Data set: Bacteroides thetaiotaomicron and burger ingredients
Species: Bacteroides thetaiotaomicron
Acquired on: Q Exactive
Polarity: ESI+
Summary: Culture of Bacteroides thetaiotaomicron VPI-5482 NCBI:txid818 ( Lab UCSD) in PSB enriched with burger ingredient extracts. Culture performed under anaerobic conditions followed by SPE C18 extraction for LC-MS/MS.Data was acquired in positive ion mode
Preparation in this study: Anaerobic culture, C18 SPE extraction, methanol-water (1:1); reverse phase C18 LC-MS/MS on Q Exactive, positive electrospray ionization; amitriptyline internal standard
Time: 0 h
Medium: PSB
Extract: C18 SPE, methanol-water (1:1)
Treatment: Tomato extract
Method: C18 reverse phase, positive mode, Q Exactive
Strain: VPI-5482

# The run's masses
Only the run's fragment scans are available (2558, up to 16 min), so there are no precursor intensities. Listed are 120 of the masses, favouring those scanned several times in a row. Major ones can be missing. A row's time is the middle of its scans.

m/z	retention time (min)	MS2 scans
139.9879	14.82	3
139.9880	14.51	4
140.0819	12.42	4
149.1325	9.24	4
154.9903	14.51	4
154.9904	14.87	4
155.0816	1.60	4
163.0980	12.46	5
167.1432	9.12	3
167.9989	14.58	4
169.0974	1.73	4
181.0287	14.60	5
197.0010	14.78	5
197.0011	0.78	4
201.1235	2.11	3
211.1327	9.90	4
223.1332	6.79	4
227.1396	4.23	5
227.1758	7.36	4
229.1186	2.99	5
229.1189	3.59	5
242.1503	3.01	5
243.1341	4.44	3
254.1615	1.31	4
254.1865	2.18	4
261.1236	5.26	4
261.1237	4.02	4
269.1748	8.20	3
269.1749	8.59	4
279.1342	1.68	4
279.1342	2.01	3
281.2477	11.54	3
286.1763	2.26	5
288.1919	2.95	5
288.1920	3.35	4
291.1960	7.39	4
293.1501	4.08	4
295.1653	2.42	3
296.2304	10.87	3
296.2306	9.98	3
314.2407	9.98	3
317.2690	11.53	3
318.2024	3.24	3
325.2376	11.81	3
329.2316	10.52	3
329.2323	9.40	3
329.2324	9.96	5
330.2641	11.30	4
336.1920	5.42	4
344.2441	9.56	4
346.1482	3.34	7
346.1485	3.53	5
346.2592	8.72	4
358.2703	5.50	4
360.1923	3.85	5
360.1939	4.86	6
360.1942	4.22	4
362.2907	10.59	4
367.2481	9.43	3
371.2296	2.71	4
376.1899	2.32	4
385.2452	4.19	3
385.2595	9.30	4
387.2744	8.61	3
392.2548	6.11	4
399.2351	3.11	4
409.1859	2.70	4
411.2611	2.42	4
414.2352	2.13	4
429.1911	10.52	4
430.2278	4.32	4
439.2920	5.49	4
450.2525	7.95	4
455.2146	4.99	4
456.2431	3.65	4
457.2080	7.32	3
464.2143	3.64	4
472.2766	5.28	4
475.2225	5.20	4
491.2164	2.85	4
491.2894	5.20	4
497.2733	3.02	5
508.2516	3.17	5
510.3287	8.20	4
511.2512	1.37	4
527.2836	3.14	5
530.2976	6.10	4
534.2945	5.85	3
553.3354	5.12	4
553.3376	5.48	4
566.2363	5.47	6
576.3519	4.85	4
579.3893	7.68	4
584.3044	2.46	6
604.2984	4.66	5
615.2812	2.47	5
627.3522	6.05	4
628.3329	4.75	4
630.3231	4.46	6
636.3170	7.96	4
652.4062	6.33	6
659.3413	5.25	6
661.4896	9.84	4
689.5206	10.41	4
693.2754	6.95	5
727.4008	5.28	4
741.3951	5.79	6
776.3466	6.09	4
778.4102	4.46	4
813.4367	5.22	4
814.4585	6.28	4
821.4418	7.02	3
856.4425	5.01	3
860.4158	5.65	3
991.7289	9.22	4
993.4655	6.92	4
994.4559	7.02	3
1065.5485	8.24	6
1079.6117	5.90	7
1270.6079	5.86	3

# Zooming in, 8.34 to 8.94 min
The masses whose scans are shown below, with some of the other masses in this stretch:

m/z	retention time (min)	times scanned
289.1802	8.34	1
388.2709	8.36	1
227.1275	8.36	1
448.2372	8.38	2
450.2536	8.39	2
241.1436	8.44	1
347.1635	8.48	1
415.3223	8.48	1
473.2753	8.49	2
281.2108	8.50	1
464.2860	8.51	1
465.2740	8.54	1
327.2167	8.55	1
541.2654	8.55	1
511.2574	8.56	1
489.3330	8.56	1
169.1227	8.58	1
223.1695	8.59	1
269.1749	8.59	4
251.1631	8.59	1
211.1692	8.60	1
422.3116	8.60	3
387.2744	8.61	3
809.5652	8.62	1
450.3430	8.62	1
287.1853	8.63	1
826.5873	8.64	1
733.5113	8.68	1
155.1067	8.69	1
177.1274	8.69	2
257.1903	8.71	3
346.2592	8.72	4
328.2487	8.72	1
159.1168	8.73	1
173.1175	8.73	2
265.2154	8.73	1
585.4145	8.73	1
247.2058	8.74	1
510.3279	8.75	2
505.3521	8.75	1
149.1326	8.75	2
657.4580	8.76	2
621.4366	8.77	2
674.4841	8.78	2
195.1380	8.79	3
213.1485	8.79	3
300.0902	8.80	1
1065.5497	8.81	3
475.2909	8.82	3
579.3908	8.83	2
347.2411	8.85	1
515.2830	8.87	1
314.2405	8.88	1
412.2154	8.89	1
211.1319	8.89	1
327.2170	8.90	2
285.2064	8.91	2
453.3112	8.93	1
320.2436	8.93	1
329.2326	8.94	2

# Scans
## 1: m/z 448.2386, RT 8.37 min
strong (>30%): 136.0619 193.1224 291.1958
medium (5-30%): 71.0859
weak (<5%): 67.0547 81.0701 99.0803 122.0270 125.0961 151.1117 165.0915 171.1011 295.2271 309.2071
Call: Best ion formula, uncertain: C21H38NO7S+. Another ion of the same compound would help confirm this.
Fragment ions: 291.1958: C18H27O3+ | 193.1224: C12H17O2+ | 165.0915: C10H13O2+ | 71.0859: C5H11+

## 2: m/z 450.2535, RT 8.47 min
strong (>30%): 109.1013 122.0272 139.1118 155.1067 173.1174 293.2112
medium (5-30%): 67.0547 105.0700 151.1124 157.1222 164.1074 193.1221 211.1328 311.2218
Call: Likely formula C21H39NO7S ([M+H]+, ion C21H40NO7S+).
Fragment ions: 311.2218: C18H31O4+ | 293.2112: C18H29O3+ | 211.1328: C12H19O3+ | 193.1221: C12H17O2+ | 173.1174: C9H17O3+ | 164.1074: C10H14NO+ | 157.1222: C9H17O2+ | 155.1067: C9H15O2+ | 151.1124: C10H15O+ | 139.1118: C9H15O+ | 122.0272: C3H8NO2S+ | 109.1013: C8H13+ | 105.0700: C8H9+ | 67.0547: C5H7+

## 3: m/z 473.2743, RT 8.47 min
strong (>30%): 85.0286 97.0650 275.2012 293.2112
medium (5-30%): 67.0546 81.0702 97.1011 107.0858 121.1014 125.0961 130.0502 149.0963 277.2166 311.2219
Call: Mass differences fit C6H10O5 to 311.2219, C6H12O6 to 293.2112. Fragments with one fitting formula: 149.0963 C10H13O+, 130.0502 C5H8NO3+, 125.0961 C8H13O+, 121.1014 C9H13+, 107.0858 C8H11+, 97.1011 C7H13+, 97.0650 C6H9O+, 85.0286 C4H5O2+, 81.0702 C6H9+, 67.0546 C5H7+.

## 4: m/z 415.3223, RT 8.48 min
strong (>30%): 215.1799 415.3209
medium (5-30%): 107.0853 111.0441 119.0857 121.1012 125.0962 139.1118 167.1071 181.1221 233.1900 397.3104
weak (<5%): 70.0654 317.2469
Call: Fragments with one fitting formula: 139.1118 C9H15O+, 125.0962 C8H13O+, 121.1012 C9H13+, 119.0857 C9H11+, 111.0441 C6H7O2+, 107.0853 C8H11+, 70.0654 C4H8N+.

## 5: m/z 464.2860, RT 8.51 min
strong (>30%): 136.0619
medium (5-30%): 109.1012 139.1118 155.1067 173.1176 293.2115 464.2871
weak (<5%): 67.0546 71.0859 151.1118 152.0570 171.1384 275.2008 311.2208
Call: Best ion formula, uncertain: C23H38N5O5+. This scan alone may not settle the call.
Fragment ions: 464.2871: precursor | 293.2115: C18H29O3+ | 173.1176: C9H17O3+ | 155.1067: C9H15O2+ | 151.1118: C10H15O+ | 139.1118: C9H15O+ | 136.0619: C5H6N5+ | 109.1012: C8H13+

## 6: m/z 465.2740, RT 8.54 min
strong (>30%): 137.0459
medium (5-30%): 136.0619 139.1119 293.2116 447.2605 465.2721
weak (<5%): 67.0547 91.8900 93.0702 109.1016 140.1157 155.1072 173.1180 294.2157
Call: Fragments with one fitting formula: 139.1119 C9H15O+, 137.0459 C5H5N4O+, 136.0619 C5H6N5+.

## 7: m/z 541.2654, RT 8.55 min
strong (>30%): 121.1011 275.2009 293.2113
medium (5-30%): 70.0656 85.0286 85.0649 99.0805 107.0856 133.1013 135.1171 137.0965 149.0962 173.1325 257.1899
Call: Fragments with one fitting formula: 173.1325 C13H17+, 149.0962 C10H13O+, 137.0965 C9H13O+, 135.1171 C10H15+, 133.1013 C10H13+, 121.1011 C9H13+, 107.0856 C8H11+, 99.0805 C6H11O+, 85.0649 C5H9O+, 85.0286 C4H5O2+, 70.0656 C4H8N+.

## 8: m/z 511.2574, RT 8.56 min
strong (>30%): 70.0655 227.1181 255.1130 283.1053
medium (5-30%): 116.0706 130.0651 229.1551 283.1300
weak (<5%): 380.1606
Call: Likely formula C27H34N4O6 ([M+H]+, ion C27H35N4O6+). This scan alone may not settle the call.
Fragment ions: 283.1300: C13H19N2O5+ | 283.1053: C13H17NO6+• | 255.1130: C15H15N2O2+ | 229.1551: C11H21N2O3+ | 227.1181: C14H15N2O+ | 130.0651: C9H8N+ | 116.0706: C5H10NO2+ | 70.0655: C4H8N+

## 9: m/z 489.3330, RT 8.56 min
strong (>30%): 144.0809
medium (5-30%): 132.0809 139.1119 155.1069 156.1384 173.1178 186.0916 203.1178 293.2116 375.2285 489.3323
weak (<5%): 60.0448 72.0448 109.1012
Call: Likely formula C28H44N2O5 ([M+H]+, ion C28H45N2O5+).
Fragment ions: 489.3323: precursor | 375.2285: C21H31N2O4+ | 293.2116: C18H29O3+ | 203.1178: C12H15N2O+ | 186.0916: C12H12NO+ | 173.1178: C9H17O3+ | 156.1384: C9H18NO+ | 155.1069: C9H15O2+ | 144.0809: C10H10N+ | 139.1119: C9H15O+ | 132.0809: C9H10N+ | 109.1012: C8H13+ | 72.0448: C3H6NO+ | 60.0448: C2H6NO+

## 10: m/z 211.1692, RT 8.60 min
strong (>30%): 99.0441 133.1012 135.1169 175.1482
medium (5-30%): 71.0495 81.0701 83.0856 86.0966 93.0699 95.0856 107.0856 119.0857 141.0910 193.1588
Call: Mass differences fit H2O to 193.1588, 2 H2O to 175.1482. Fragments with one fitting formula: 141.0910 C8H13O2+, 135.1169 C10H15+, 107.0856 C8H11+, 99.0441 C5H7O2+, 95.0856 C7H11+, 93.0699 C7H9+, 83.0856 C6H11+, 81.0701 C6H9+, 71.0495 C4H7O+.

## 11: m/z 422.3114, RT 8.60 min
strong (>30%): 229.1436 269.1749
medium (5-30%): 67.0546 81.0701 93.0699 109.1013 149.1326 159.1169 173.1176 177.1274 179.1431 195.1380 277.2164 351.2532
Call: The ion is C21H44NO7+. Likely class: Fatty Acyls.
Fragment ions: 351.2532: C21H35O4+ | 277.2164: C18H29O2+ | 229.1436: C12H21O4+ | 195.1380: C12H19O2+ | 179.1431: C12H19O+ | 177.1274: C12H17O+ | 173.1176: C9H17O3+ | 159.1169: C12H15+ | 149.1326: C11H17+ | 109.1013: C8H13+ | 93.0699: C7H9+ | 81.0701: C6H9+ | 67.0546: C5H7+

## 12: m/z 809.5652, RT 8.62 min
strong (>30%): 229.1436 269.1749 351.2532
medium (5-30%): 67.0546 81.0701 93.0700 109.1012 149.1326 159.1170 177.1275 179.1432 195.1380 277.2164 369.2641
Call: Fragments with one fitting formula: 159.1170 C12H15+, 149.1326 C11H17+, 109.1012 C8H13+, 93.0700 C7H9+, 81.0701 C6H9+, 67.0546 C5H7+.

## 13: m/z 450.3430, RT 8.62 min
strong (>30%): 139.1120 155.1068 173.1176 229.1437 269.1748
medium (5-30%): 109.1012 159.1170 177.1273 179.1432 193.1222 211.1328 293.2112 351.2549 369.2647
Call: Best ion formula, uncertain: C23H48NO7+.
Fragment ions: 369.2647: C21H37O5+ | 351.2549: C21H35O4+ | 229.1437: C12H21O4+ | 211.1328: C12H19O3+ | 193.1222: C12H17O2+ | 179.1432: C12H19O+ | 177.1273: C12H17O+ | 173.1176: C9H17O3+ | 159.1170: C12H15+ | 155.1068: C9H15O2+ | 139.1120: C9H15O+ | 109.1012: C8H13+

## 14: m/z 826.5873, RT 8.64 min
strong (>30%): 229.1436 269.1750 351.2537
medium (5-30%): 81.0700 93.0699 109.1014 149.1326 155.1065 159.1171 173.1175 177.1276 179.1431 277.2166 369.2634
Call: Fragments with one fitting formula: 173.1175 C9H17O3+, 159.1171 C12H15+, 149.1326 C11H17+, 109.1014 C8H13+, 93.0699 C7H9+, 81.0700 C6H9+.

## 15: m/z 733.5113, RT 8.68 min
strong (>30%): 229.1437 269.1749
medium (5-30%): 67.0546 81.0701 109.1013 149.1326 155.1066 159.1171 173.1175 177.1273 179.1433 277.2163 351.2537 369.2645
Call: Ranked ion formulas (unconfirmed): C39H73O12+, score 0.59. Top candidate: [M+H]+ of C39H72O12. Under C39H73O12+: fragments: 369.2645 C21H37O5+, 351.2537 C21H35O4+, 277.2163 C18H29O2+, 269.1749 C15H25O4+, 229.1437 C12H21O4+, 179.1433 C12H19O+, 177.1273 C12H17O+, 173.1175 C9H17O3+, 159.1171 C12H15+, 155.1066 C9H15O2+, 149.1326 C11H17+, 109.1013 C8H13+, 81.0701 C6H9+, 67.0546 C5H7+.

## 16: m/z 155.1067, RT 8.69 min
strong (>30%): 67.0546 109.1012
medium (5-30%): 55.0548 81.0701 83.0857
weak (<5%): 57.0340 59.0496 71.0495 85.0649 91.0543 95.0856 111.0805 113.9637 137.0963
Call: The ion is C9H15O2+.
Fragment ions: 111.0805: C7H11O+ (C2H4O lost) | 109.1012: C8H13+ (CH2O2 lost) | 95.0856: C7H11+ (C2H4O2 lost) | 91.0543: C7H7+ | 83.0857: C6H11+ (C3H4O2 lost) | 81.0701: C6H9+ (C3H6O2 lost) | 67.0546: C5H7+ (C4H8O2 lost) | 59.0496: C3H7O+ (C6H8O lost) | 55.0548: C4H7+

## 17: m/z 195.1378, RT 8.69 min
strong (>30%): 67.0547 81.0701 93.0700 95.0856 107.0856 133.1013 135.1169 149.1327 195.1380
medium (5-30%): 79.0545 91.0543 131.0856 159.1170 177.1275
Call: The ion is C12H19O2+.
Fragment ions: 195.1380: precursor | 177.1275: C12H17O+ (H2O lost) | 159.1170: C12H15+ (2 H2O lost) | 149.1327: C11H17+ (CH2O2 lost) | 135.1169: C10H15+ (C2H4O2 lost) | 133.1013: C10H13+ (C2H6O2 lost) | 131.0856: C10H11+ | 107.0856: C8H11+ (C4H8O2 lost) | 95.0856: C7H11+ | 93.0700: C7H9+ | 91.0543: C7H7+ | 81.0701: C6H9+ | 79.0545: C6H7+ | 67.0547: C5H7+

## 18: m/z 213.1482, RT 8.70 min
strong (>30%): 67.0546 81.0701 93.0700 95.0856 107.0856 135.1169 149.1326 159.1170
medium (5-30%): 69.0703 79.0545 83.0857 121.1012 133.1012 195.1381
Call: The ion is C12H21O3+.
Fragment ions: 195.1381: C12H19O2+ (H2O lost) | 159.1170: C12H15+ (3 H2O lost) | 149.1326: C11H17+ (CH2O2 + H2O lost) | 135.1169: C10H15+ (C2H6O3 lost) | 133.1012: C10H13+ | 121.1012: C9H13+ (C3H8O3 lost) | 107.0856: C8H11+ | 95.0856: C7H11+ | 93.0700: C7H9+ | 83.0857: C6H11+ | 81.0701: C6H9+ | 79.0545: C6H7+ | 69.0703: C5H9+ | 67.0546: C5H7+

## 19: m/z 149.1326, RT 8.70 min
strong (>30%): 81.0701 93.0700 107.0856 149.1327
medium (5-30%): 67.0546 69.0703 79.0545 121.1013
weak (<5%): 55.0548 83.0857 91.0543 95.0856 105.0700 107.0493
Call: The ion is C11H17+.
Fragment ions: 149.1327: precursor | 121.1013: C9H13+ (C2H4 lost) | 107.0856: C8H11+ (C3H6 lost) | 95.0856: C7H11+ (C4H6 lost) | 93.0700: C7H9+ (C4H8 lost) | 91.0543: C7H7+ (C4H10 lost) | 83.0857: C6H11+ (C5H6 lost) | 81.0701: C6H9+ (C5H8 lost) | 79.0545: C6H7+ (C5H10 lost) | 69.0703: C5H9+ (C6H8 lost) | 67.0546: C5H7+ (C6H10 lost)

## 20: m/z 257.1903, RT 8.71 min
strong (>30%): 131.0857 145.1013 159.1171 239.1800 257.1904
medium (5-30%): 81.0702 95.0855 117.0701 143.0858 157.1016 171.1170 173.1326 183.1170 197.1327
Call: The ion is C18H25O+.
Fragment ions: 257.1904: precursor | 239.1800: C18H23+ (H2O lost) | 197.1327: C15H17+ (C3H8O lost) | 183.1170: C14H15+ (C4H10O lost) | 173.1326: C13H17+ (C5H8O lost) | 171.1170: C13H15+ (C5H10O lost) | 159.1171: C12H15+ (C6H10O lost) | 157.1016: C12H13+ | 145.1013: C11H13+ | 143.0858: C11H11+ | 131.0857: C10H11+ | 117.0701: C9H9+ | 95.0855: C7H11+ | 81.0702: C6H9+

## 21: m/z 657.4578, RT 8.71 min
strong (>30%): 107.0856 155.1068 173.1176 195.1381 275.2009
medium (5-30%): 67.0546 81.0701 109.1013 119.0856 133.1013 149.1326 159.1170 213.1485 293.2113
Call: The ion is C36H65O10+. Likely class: Fatty Acyls.
Fragment ions: 293.2113: C18H29O3+ | 275.2009: C18H27O2+ | 213.1485: C12H21O3+ | 195.1381: C12H19O2+ | 173.1176: C9H17O3+ | 159.1170: C12H15+ | 155.1068: C9H15O2+ | 149.1326: C11H17+ | 133.1013: C10H13+ | 119.0856: C9H11+ | 109.1013: C8H13+ | 107.0856: C8H11+ | 81.0701: C6H9+ | 67.0546: C5H7+

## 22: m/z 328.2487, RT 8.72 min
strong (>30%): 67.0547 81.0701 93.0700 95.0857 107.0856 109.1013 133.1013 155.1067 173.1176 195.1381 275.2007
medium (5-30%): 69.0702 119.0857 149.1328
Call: The ion is C18H34NO4+.
Fragment ions: 275.2007: C18H27O2+ (2 H2O + NH3 lost) | 195.1381: C12H19O2+ | 173.1176: C9H17O3+ | 155.1067: C9H15O2+ | 149.1328: C11H17+ | 133.1013: C10H13+ | 119.0857: C9H11+ | 109.1013: C8H13+ | 107.0856: C8H11+ | 95.0857: C7H11+ | 93.0700: C7H9+ | 81.0701: C6H9+ | 69.0702: C5H9+ | 67.0547: C5H7+

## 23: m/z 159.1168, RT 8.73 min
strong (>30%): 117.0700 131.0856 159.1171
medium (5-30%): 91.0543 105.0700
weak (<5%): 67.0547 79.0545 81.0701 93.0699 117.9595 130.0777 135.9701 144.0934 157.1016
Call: The ion is C12H15+.
Fragment ions: 159.1171: precursor | 131.0856: C10H11+ (C2H4 lost) | 117.0700: C9H9+ (C3H6 lost) | 105.0700: C8H9+ (C4H6 lost) | 93.0699: C7H9+ (C5H6 lost) | 91.0543: C7H7+ (C5H8 lost) | 81.0701: C6H9+ (C6H6 lost) | 79.0545: C6H7+ (C6H8 lost) | 67.0547: C5H7+ (C7H8 lost)

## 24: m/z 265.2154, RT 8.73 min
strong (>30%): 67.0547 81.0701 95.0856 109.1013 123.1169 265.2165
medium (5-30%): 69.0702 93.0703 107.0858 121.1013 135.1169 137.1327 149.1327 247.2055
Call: The ion is C17H29O2+.
Fragment ions: 265.2165: precursor | 247.2055: C17H27O+ (H2O lost) | 149.1327: C11H17+ | 137.1327: C10H17+ | 135.1169: C10H15+ | 123.1169: C9H15+ | 121.1013: C9H13+ | 109.1013: C8H13+ | 107.0858: C8H11+ | 95.0856: C7H11+ | 93.0703: C7H9+ | 81.0701: C6H9+ | 69.0702: C5H9+ | 67.0547: C5H7+

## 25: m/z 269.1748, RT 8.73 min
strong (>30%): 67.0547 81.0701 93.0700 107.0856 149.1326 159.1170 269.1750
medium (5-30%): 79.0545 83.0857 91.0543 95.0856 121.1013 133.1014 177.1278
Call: The ion is C15H25O4+.
Fragment ions: 269.1750: precursor | 177.1278: C12H17O+ (C3H8O3 lost) | 159.1170: C12H15+ | 149.1326: C11H17+ | 133.1014: C10H13+ | 121.1013: C9H13+ | 107.0856: C8H11+ | 95.0856: C7H11+ | 93.0700: C7H9+ | 91.0543: C7H7+ | 83.0857: C6H11+ | 81.0701: C6H9+ | 79.0545: C6H7+ | 67.0547: C5H7+

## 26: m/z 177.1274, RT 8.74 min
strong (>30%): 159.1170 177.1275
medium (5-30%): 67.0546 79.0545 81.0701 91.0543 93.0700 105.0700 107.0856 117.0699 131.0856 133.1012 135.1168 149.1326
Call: The ion is C12H17O+.
Fragment ions: 177.1275: precursor | 159.1170: C12H15+ (H2O lost) | 149.1326: C11H17+ (CO lost) | 135.1168: C10H15+ (C2H2O lost) | 133.1012: C10H13+ (C2H4O lost) | 131.0856: C10H11+ (C2H6O lost) | 117.0699: C9H9+ (C3H8O lost) | 107.0856: C8H11+ (C4H6O lost) | 105.0700: C8H9+ (C4H8O lost) | 93.0700: C7H9+ (C5H8O lost) | 91.0543: C7H7+ (C5H10O lost) | 81.0701: C6H9+ (C6H8O lost) | 79.0545: C6H7+ (C6H10O lost) | 67.0546: C5H7+

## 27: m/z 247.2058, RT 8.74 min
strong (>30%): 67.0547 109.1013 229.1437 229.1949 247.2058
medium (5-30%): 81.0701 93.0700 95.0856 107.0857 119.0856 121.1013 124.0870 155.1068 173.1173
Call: Tentatively the lipid FA 17:3 (C17H28O2, [M+H-H2O]+).
Fragment ions: 247.2058: precursor | 229.1949: C17H25+ (H2O lost) | 121.1013: C9H13+ | 119.0856: C9H11+ | 109.1013: C8H13+ | 107.0857: C8H11+ | 95.0856: C7H11+ | 93.0700: C7H9+ | 81.0701: C6H9+ | 67.0547: C5H7+

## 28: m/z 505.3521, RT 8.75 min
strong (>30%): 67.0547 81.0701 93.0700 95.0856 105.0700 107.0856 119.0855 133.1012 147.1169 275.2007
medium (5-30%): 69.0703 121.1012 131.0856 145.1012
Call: The ion is C30H49O6+.
Fragment ions: 275.2007: C18H27O2+ | 147.1169: C11H15+ | 145.1012: C11H13+ | 133.1012: C10H13+ | 131.0856: C10H11+ | 121.1012: C9H13+ | 119.0855: C9H11+ | 107.0856: C8H11+ | 105.0700: C8H9+ | 95.0856: C7H11+ | 93.0700: C7H9+ | 81.0701: C6H9+ | 69.0703: C5H9+ | 67.0547: C5H7+

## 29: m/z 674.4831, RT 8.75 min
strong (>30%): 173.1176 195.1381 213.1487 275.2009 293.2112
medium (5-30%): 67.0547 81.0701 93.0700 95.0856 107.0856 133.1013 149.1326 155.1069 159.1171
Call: Likely formula C36H64O10 ([M+NH4]+, ion C36H68NO10+).
Fragment ions: 293.2112: C18H29O3+ | 275.2009: C18H27O2+ | 213.1487: C12H21O3+ | 195.1381: C12H19O2+ | 173.1176: C9H17O3+ | 159.1171: C12H15+ | 155.1069: C9H15O2+ | 149.1326: C11H17+ | 133.1013: C10H13+ | 107.0856: C8H11+ | 95.0856: C7H11+ | 93.0700: C7H9+ | 81.0701: C6H9+ | 67.0547: C5H7+

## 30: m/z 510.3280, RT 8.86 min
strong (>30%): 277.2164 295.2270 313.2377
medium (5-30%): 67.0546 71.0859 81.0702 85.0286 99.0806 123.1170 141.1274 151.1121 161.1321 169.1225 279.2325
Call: Likely formula C24H44O10 ([M+NH4]+, ion C24H48NO10+).
Fragment ions: 313.2377: C18H33O4+ | 279.2325: C18H31O2+ | 277.2164: C18H29O2+ | 169.1225: C10H17O2+ | 161.1321: C12H17+ | 151.1121: C10H15O+ | 141.1274: C9H17O+ | 123.1170: C9H15+ | 99.0806: C6H11O+ | 85.0286: C4H5O2+ | 81.0702: C6H9+ | 71.0859: C5H11+ | 67.0546: C5H7+

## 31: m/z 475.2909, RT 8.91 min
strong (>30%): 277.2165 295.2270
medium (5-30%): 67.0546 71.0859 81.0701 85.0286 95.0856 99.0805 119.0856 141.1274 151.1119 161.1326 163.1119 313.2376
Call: Best ion formula, uncertain: C24H43O9+.
Fragment ions: 313.2376: C18H33O4+ | 295.2270: C18H31O3+ | 277.2165: C18H29O2+ | 163.1119: C11H15O+ | 161.1326: C12H17+ | 151.1119: C10H15O+ | 141.1274: C9H17O+ | 119.0856: C9H11+ | 99.0805: C6H11O+ | 95.0856: C7H11+ | 85.0286: C4H5O2+ | 81.0701: C6H9+ | 71.0859: C5H11+ | 67.0546: C5H7+

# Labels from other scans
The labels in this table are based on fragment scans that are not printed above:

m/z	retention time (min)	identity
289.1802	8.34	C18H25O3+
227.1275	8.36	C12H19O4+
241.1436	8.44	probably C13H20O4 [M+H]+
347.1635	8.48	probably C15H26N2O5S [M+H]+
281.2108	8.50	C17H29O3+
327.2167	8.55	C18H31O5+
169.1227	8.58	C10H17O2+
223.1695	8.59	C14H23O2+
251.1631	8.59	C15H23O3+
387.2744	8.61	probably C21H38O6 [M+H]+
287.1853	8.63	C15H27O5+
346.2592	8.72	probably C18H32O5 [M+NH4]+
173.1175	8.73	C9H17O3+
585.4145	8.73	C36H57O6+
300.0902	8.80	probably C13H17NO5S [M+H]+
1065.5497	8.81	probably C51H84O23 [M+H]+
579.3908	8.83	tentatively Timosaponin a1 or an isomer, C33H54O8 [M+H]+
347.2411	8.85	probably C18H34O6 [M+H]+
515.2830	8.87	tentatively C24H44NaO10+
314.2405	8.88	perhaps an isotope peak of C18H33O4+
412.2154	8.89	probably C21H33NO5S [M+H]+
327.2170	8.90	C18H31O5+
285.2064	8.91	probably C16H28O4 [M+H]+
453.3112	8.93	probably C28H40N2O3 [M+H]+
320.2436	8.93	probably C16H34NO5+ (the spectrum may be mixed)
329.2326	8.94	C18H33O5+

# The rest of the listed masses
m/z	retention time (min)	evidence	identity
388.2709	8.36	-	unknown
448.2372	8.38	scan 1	tentatively C21H38NO7S+
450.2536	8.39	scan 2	probably C21H39NO7S [M+H]+
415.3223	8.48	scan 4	unknown
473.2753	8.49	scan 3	unknown
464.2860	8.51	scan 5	tentatively C23H38N5O5+
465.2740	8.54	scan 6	unknown
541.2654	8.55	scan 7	unknown
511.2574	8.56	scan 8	probably C27H34N4O6 [M+H]+
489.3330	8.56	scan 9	probably C28H44N2O5 [M+H]+
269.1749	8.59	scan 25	C15H25O4+
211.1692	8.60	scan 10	unknown
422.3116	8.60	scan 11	C21H44NO7+
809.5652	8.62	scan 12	unknown
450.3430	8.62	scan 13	tentatively C23H48NO7+
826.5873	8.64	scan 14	unknown
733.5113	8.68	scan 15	unknown
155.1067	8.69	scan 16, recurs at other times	C9H15O2+ (perhaps background, or a peak's tail)
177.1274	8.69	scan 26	C12H17O+
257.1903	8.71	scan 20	C18H25O+
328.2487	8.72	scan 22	C18H34NO4+
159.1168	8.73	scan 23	C12H15+
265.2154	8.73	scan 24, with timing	probably [M+H]+ of the molecule that gives 247.2058 (tentatively FA 17:3)
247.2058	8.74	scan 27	tentatively FA 17:3, C17H28O2 [M+H-H2O]+
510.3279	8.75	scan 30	probably C24H44O10 [M+NH4]+
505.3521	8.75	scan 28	C30H49O6+
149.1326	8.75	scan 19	C11H17+
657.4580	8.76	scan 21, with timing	probably [M+H]+ of the molecule that gives 674.4841 (C36H64O10)
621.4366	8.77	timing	probably [M+H-2H2O]+ of the molecule that gives 674.4841 (C36H64O10)
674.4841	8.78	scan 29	probably C36H64O10 [M+NH4]+
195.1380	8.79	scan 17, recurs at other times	C12H19O2+ (perhaps background, or a peak's tail)
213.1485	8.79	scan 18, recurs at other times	C12H21O3+ (perhaps background, or a peak's tail)
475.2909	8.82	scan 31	tentatively C24H43O9+
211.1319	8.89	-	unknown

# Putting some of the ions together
- At 8.74 min, 2 masses probably come from one molecule, tentatively FA 17:3 (C17H28O2): 247.2058 [M+H-H2O]+ and 265.2154 [M+H]+.
- At 8.78 min, 3 masses probably come from one molecule, C36H64O10: 674.4841 [M+NH4]+, 657.4580 [M+H]+ and 621.4366 [M+H-2H2O]+.